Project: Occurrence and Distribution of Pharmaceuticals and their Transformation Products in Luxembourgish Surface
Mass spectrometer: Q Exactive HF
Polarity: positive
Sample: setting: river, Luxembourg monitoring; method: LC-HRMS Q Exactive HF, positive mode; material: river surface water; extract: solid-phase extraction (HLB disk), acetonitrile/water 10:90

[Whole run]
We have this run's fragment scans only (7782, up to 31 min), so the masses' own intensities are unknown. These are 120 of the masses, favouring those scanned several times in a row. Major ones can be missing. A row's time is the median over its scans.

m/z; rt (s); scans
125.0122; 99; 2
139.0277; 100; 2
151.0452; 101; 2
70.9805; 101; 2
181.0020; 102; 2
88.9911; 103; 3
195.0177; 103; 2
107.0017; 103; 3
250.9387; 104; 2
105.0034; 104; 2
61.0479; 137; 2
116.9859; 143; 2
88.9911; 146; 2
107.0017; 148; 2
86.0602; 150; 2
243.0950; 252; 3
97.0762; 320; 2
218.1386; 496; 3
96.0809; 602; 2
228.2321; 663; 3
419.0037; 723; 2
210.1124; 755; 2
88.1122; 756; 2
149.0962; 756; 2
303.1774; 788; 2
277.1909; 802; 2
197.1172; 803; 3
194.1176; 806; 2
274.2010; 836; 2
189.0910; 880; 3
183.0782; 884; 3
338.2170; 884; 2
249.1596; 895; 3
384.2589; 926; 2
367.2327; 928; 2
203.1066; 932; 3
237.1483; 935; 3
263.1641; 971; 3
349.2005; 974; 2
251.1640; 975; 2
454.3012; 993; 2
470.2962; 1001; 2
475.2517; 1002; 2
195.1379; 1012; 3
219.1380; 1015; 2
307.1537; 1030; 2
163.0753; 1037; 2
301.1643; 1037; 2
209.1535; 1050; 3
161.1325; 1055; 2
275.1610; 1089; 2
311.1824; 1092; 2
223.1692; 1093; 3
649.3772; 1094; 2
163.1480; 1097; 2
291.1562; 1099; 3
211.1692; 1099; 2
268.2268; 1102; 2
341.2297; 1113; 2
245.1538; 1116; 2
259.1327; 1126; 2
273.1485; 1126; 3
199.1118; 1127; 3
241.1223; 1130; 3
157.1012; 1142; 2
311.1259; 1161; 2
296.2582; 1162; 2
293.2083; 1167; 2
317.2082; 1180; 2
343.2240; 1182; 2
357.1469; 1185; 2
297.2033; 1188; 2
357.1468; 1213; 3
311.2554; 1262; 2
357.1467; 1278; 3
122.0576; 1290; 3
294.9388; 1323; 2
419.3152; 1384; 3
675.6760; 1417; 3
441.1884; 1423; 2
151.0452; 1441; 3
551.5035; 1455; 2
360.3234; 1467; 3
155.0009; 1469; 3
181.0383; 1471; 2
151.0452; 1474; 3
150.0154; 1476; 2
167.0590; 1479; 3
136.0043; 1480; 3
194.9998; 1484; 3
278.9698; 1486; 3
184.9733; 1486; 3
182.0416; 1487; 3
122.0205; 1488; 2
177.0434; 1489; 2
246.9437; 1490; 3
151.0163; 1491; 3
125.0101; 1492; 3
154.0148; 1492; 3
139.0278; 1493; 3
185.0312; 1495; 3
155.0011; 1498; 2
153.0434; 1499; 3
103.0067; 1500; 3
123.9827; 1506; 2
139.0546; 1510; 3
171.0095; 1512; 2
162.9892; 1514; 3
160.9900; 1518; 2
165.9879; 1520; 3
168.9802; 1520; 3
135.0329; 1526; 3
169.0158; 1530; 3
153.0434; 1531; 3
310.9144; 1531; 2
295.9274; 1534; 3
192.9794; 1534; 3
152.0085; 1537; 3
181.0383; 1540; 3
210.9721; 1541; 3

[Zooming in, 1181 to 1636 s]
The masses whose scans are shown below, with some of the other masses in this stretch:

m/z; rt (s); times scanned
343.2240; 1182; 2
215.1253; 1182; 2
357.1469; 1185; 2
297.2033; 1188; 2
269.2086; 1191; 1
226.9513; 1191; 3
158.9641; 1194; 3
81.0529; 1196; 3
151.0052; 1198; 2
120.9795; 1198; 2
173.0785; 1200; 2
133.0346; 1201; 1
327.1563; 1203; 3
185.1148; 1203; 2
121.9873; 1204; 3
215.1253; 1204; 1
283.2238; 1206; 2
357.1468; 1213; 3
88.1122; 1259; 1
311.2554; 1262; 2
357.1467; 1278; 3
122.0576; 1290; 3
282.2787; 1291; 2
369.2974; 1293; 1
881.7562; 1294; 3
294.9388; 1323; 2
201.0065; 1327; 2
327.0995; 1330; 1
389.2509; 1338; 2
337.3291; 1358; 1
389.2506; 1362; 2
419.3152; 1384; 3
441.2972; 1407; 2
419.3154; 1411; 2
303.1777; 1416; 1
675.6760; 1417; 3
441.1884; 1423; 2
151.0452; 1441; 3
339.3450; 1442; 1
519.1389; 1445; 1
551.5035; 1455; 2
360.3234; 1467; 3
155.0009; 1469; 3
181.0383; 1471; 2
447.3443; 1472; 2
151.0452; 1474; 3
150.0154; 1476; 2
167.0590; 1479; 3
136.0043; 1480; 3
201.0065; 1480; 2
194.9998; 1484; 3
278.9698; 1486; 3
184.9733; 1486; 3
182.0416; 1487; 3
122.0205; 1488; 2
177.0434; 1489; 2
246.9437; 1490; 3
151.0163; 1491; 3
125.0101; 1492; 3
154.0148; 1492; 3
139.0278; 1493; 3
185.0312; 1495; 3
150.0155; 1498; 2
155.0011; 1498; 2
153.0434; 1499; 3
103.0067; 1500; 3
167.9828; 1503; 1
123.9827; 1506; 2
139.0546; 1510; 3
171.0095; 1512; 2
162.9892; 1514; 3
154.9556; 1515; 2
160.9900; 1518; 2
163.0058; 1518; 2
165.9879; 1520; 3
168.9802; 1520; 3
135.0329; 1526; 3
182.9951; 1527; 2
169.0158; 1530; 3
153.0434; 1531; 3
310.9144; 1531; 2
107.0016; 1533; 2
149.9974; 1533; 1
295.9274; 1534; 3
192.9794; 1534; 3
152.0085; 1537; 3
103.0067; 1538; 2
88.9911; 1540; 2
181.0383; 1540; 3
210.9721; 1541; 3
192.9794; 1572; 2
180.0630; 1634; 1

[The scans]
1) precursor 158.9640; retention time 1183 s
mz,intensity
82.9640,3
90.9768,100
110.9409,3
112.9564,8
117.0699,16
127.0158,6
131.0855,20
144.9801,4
Reads as salt cluster ion.

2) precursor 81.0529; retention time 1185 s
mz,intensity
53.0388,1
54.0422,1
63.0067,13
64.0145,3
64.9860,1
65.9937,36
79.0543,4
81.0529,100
Ion formula probably C5H6N+. The selected precursor is its M+1 isotope peak.

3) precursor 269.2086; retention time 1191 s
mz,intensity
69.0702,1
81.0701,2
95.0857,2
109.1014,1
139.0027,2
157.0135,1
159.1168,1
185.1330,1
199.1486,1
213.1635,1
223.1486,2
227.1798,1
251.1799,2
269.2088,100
The ion is C14H30NaO3+. Another ion of the same compound would help confirm this.

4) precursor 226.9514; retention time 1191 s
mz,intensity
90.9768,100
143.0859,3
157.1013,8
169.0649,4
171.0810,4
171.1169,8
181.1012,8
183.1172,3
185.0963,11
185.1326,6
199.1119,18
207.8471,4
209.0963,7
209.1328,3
Reads as salt cluster ion.

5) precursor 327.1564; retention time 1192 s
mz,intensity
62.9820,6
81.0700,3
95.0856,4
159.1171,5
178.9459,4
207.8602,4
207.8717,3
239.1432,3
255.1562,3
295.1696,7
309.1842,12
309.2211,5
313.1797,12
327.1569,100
Likely formula C18H24O4 ([M+Na]+, ion C18H24NaO4+).

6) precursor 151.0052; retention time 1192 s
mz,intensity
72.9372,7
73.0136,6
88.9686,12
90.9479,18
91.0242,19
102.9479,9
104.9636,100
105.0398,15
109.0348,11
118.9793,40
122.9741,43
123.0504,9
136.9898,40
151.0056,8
Probably not a sample metabolite as such: iron adduct ion, FeC3H11O3+.

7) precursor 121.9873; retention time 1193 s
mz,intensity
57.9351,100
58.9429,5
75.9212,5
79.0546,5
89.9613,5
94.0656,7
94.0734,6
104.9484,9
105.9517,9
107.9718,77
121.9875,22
Reads as inorganic or metal-containing ion.

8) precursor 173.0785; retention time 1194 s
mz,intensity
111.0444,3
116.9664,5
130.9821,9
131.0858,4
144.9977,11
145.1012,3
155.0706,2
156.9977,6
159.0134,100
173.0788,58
Ion formula probably C6H14NaO4+. Another ion of the same compound would help confirm this. Some main peaks are unassigned, so the spectrum may be mixed.

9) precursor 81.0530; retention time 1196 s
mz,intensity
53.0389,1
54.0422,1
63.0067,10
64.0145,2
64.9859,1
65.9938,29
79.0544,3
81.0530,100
Ion formula probably C5H6N+. The selected precursor is its M+1 isotope peak.

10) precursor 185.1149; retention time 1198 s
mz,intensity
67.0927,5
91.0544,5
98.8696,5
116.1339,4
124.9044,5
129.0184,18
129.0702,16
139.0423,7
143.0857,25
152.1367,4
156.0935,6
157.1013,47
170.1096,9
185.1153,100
Formula: undetermined. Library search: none.

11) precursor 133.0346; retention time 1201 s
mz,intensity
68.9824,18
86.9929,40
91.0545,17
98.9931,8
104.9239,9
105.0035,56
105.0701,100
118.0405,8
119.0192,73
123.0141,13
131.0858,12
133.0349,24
Probably not a sample metabolite as such: magnesium adduct ion, MgC3H9O4+.

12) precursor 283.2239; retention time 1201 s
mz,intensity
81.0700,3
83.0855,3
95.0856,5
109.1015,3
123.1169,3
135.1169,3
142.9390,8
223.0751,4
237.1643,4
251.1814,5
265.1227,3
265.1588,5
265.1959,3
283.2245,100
Fragments with one fitting formula: 83.0855 C6H11+, 81.0700 C6H9+. Formula: undetermined. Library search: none.

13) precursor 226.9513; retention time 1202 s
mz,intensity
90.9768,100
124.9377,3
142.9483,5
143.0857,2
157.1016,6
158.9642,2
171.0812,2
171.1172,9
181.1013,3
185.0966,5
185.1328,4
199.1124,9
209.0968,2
Reads as salt cluster ion.

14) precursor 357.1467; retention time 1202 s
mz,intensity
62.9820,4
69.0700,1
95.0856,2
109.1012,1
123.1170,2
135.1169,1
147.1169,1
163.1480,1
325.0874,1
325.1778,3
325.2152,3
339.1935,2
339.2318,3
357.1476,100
Fragments with one fitting formula: 163.1480 C12H19+, 147.1169 C11H15+, 135.1169 C10H15+, 123.1170 C9H15+, 109.1012 C8H13+, 95.0856 C7H11+, 69.0700 C5H9+. Formula: undetermined. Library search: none.

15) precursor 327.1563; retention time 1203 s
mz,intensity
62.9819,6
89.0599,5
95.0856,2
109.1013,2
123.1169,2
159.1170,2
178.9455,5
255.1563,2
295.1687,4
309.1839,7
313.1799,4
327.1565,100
Ion formula probably C18H24NaO4+. This scan alone may not settle the call.

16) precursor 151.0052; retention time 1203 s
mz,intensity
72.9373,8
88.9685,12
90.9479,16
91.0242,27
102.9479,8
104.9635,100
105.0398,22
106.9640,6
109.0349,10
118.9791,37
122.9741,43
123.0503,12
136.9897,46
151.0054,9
Probably not a sample metabolite as such: iron adduct ion, FeC3H11O3+.

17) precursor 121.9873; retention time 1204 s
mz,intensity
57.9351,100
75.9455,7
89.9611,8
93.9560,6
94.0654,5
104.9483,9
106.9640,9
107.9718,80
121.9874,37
Reads as inorganic or metal-containing ion.

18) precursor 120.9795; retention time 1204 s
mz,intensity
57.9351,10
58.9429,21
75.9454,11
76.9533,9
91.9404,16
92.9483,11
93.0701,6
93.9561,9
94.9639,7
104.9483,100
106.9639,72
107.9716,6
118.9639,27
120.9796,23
Reads as inorganic or metal-containing ion.

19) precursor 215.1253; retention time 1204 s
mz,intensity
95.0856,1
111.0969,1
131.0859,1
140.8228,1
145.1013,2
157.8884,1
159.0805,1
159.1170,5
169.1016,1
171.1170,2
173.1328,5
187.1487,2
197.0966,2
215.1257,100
Formula: undetermined. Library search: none.

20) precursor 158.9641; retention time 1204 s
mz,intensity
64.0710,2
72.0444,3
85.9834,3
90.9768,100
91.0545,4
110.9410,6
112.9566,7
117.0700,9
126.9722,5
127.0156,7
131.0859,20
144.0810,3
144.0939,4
Reads as salt cluster ion.

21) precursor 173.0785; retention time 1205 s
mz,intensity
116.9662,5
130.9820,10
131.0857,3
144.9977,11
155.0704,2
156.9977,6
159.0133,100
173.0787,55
Ion formula probably C6H14NaO4+. Another ion of the same compound would help confirm this. Some main peaks are unassigned, so the spectrum may be mixed.

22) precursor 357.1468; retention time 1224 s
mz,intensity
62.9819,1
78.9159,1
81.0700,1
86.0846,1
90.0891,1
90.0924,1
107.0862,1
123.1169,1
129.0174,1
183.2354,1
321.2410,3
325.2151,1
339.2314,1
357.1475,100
Fragments with one fitting formula: 123.1169 C9H15+, 107.0862 C8H11+, 81.0700 C6H9+. Formula: undetermined. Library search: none.

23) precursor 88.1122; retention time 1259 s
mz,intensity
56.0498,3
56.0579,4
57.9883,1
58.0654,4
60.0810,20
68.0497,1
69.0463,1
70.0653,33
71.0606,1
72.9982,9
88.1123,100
Likely formula C5H13N ([M+H]+, ion C5H14N+).

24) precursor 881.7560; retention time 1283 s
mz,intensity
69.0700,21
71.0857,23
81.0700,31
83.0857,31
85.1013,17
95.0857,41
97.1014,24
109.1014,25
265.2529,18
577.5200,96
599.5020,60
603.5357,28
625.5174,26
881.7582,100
Likely formula C55H102O6 ([M+Na]+, ion C55H102NaO6+).
Peak formulas, by exact mass:
69.0700: C5H9+
71.0857: C5H11+
81.0700: C6H9+
83.0857: C6H11+
85.1013: C6H13+
95.0857: C7H11+
97.1014: C7H13+
109.1014: C8H13+
265.2529: C18H33O+
625.5174: C39H70NaO4+
881.7582: C55H102NaO6+ precursor

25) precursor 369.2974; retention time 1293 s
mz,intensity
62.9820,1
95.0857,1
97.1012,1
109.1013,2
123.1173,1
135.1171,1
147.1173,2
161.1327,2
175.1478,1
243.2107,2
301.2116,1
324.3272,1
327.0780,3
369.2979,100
Fragments with one fitting formula: 161.1327 C12H17+, 147.1173 C11H15+, 135.1171 C10H15+, 123.1173 C9H15+, 109.1013 C8H13+, 97.1012 C7H13+, 95.0857 C7H11+. Formula: undetermined. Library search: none.

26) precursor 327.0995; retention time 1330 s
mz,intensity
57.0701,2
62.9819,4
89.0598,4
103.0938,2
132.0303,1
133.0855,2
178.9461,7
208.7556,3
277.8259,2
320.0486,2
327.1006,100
Fragments with one fitting formula: 89.0598 C4H9O2+, 57.0701 C4H9+. Commonly read as 89.0598 (polyethylene glycol unit), though other structures fit. Formula: undetermined. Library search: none.

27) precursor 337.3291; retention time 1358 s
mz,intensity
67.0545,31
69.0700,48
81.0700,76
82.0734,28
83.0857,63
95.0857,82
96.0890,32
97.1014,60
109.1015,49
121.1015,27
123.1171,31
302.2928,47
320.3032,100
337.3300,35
Ion formula probably C22H42NO+. The selected precursor is its M+1 isotope peak.

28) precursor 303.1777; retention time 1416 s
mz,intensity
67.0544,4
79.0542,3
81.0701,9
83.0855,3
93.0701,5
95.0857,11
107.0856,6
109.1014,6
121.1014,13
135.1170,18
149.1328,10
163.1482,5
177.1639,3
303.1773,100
Fragments with one fitting formula: 163.1482 C12H19+, 149.1328 C11H17+, 135.1170 C10H15+, 121.1014 C9H13+, 109.1014 C8H13+, 107.0856 C8H11+, 95.0857 C7H11+, 93.0701 C7H9+, 83.0855 C6H11+, 81.0701 C6H9+, 79.0542 C6H7+, 67.0544 C5H7+. Tentative formulas, best first: C19H27OS+ 0.41. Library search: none.

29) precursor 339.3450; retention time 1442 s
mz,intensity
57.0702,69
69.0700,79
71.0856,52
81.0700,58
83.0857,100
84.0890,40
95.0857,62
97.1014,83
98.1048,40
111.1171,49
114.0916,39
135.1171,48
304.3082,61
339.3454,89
Tentatively the lipid FA 22:1 amide (C22H43NO, [M+H]+). The selected precursor is its M+1 isotope peak.

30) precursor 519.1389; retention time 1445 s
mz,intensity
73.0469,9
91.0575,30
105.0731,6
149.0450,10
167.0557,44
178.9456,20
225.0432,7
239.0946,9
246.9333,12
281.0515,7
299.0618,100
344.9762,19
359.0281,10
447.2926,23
Reads as siloxane background ion.

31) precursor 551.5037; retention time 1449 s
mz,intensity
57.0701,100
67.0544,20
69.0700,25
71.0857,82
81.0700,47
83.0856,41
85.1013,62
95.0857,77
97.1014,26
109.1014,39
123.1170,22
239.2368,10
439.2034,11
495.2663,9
Ion formula probably C35H67O4+.
Peak formulas, by exact mass:
57.0701: C4H9+
67.0544: C5H7+
69.0700: C5H9+
71.0857: C5H11+
81.0700: C6H9+
83.0856: C6H11+
85.1013: C6H13+
95.0857: C7H11+
97.1014: C7H13+
109.1014: C8H13+
123.1170: C9H15+
239.2368: C16H31O+

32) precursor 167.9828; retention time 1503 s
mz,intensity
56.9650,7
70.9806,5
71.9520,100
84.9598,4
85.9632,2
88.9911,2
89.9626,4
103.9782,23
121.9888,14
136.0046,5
Reads as inorganic or metal-containing ion.

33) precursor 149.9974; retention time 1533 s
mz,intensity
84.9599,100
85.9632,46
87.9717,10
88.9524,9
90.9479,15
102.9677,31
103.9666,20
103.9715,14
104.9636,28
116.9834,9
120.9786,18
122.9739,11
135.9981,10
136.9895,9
Reads as inorganic or metal-containing ion.

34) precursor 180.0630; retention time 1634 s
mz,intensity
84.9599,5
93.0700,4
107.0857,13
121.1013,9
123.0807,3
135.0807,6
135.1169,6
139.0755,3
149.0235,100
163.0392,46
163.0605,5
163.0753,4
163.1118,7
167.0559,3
Ion formula probably C7H11NNaO3+. Another ion of the same compound would help confirm this. Some main peaks are unassigned, so the spectrum may be mixed.

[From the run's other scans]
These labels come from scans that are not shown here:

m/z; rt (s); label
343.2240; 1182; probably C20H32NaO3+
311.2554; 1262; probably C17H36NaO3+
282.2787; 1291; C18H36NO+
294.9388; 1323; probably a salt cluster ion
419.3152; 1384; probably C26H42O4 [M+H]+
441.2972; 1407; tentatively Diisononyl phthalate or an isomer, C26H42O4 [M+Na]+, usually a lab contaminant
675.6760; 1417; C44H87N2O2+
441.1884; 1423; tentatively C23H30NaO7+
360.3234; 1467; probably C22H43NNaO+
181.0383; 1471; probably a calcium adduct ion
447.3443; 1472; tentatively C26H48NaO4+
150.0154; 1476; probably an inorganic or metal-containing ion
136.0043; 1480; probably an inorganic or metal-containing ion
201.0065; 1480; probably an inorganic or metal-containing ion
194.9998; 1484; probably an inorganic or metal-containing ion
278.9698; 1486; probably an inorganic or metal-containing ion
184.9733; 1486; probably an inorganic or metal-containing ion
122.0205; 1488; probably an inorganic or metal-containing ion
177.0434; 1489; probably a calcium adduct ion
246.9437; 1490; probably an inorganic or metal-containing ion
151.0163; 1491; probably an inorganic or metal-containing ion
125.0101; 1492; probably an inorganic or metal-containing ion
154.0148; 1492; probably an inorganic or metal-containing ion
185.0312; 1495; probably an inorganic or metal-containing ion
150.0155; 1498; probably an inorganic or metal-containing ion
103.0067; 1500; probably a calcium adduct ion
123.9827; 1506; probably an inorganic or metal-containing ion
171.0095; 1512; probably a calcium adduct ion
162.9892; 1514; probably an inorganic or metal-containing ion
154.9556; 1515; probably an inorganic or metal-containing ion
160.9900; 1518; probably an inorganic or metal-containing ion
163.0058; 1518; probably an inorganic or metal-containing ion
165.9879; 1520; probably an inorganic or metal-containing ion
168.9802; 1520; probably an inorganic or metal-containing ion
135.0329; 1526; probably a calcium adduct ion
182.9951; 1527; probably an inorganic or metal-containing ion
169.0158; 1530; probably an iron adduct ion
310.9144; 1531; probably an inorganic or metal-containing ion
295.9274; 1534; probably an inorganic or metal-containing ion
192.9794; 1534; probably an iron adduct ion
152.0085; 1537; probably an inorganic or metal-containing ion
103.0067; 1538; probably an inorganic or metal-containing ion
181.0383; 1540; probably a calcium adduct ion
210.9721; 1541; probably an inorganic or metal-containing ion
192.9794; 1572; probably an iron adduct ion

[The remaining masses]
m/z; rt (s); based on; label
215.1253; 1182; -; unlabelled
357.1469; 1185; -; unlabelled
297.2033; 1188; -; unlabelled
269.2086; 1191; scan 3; probably C14H30NaO3+
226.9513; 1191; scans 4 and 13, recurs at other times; probably a salt cluster ion (perhaps background, or a peak's tail)
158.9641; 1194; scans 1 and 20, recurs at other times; probably a salt cluster ion (perhaps background, or a peak's tail)
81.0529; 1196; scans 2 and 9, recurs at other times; perhaps an isotope peak of C5H6N+ (perhaps background, or a peak's tail)
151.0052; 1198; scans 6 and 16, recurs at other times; probably an iron adduct ion (perhaps background, or a peak's tail)
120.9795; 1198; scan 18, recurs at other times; probably an inorganic or metal-containing ion (perhaps background, or a peak's tail)
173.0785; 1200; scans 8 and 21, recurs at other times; tentatively C6H14NaO4+ (the spectrum may be mixed) (perhaps background, or a peak's tail)
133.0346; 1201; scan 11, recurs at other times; probably a magnesium adduct ion (perhaps background, or a peak's tail)
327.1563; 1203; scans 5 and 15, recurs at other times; probably C18H24O4 [M+Na]+ (perhaps background, or a peak's tail)
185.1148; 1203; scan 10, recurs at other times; unlabelled (perhaps background, or a peak's tail)
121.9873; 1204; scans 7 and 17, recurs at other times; probably an inorganic or metal-containing ion (perhaps background, or a peak's tail)
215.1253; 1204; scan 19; unlabelled
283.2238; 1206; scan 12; unlabelled
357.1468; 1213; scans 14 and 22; unlabelled
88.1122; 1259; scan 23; probably C5H13N [M+H]+
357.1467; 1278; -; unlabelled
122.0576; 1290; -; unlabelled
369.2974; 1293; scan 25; unlabelled
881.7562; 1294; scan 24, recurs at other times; probably C55H102O6 [M+Na]+ (perhaps background, or a peak's tail)
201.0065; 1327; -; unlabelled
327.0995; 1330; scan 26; unlabelled
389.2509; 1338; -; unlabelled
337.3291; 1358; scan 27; perhaps an isotope peak of C22H42NO+
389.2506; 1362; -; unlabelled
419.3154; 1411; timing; probably [M+H]+ of the molecule that gives 441.2972 (tentatively Diisononyl phthalate or an isomer), usually a lab contaminant
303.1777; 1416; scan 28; unlabelled
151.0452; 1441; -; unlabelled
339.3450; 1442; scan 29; perhaps an isotope peak of C22H44NO+
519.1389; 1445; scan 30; probably a siloxane background ion
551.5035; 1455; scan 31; tentatively C35H67O4+
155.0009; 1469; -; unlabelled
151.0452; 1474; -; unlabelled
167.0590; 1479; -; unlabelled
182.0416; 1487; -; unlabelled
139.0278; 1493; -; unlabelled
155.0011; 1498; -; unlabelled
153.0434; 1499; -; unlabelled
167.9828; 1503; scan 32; probably an inorganic or metal-containing ion
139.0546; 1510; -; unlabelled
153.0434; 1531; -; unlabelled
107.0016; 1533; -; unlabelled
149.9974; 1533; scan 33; probably an inorganic or metal-containing ion
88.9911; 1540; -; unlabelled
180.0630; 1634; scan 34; tentatively C7H11NNaO3+ (the spectrum may be mixed)

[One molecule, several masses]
- At 1407 s, 2 masses probably come from one molecule, tentatively Diisononyl phthalate or an isomer (C26H42O4), usually a lab contaminant: 441.2972 [M+Na]+ and 419.3154 [M+H]+.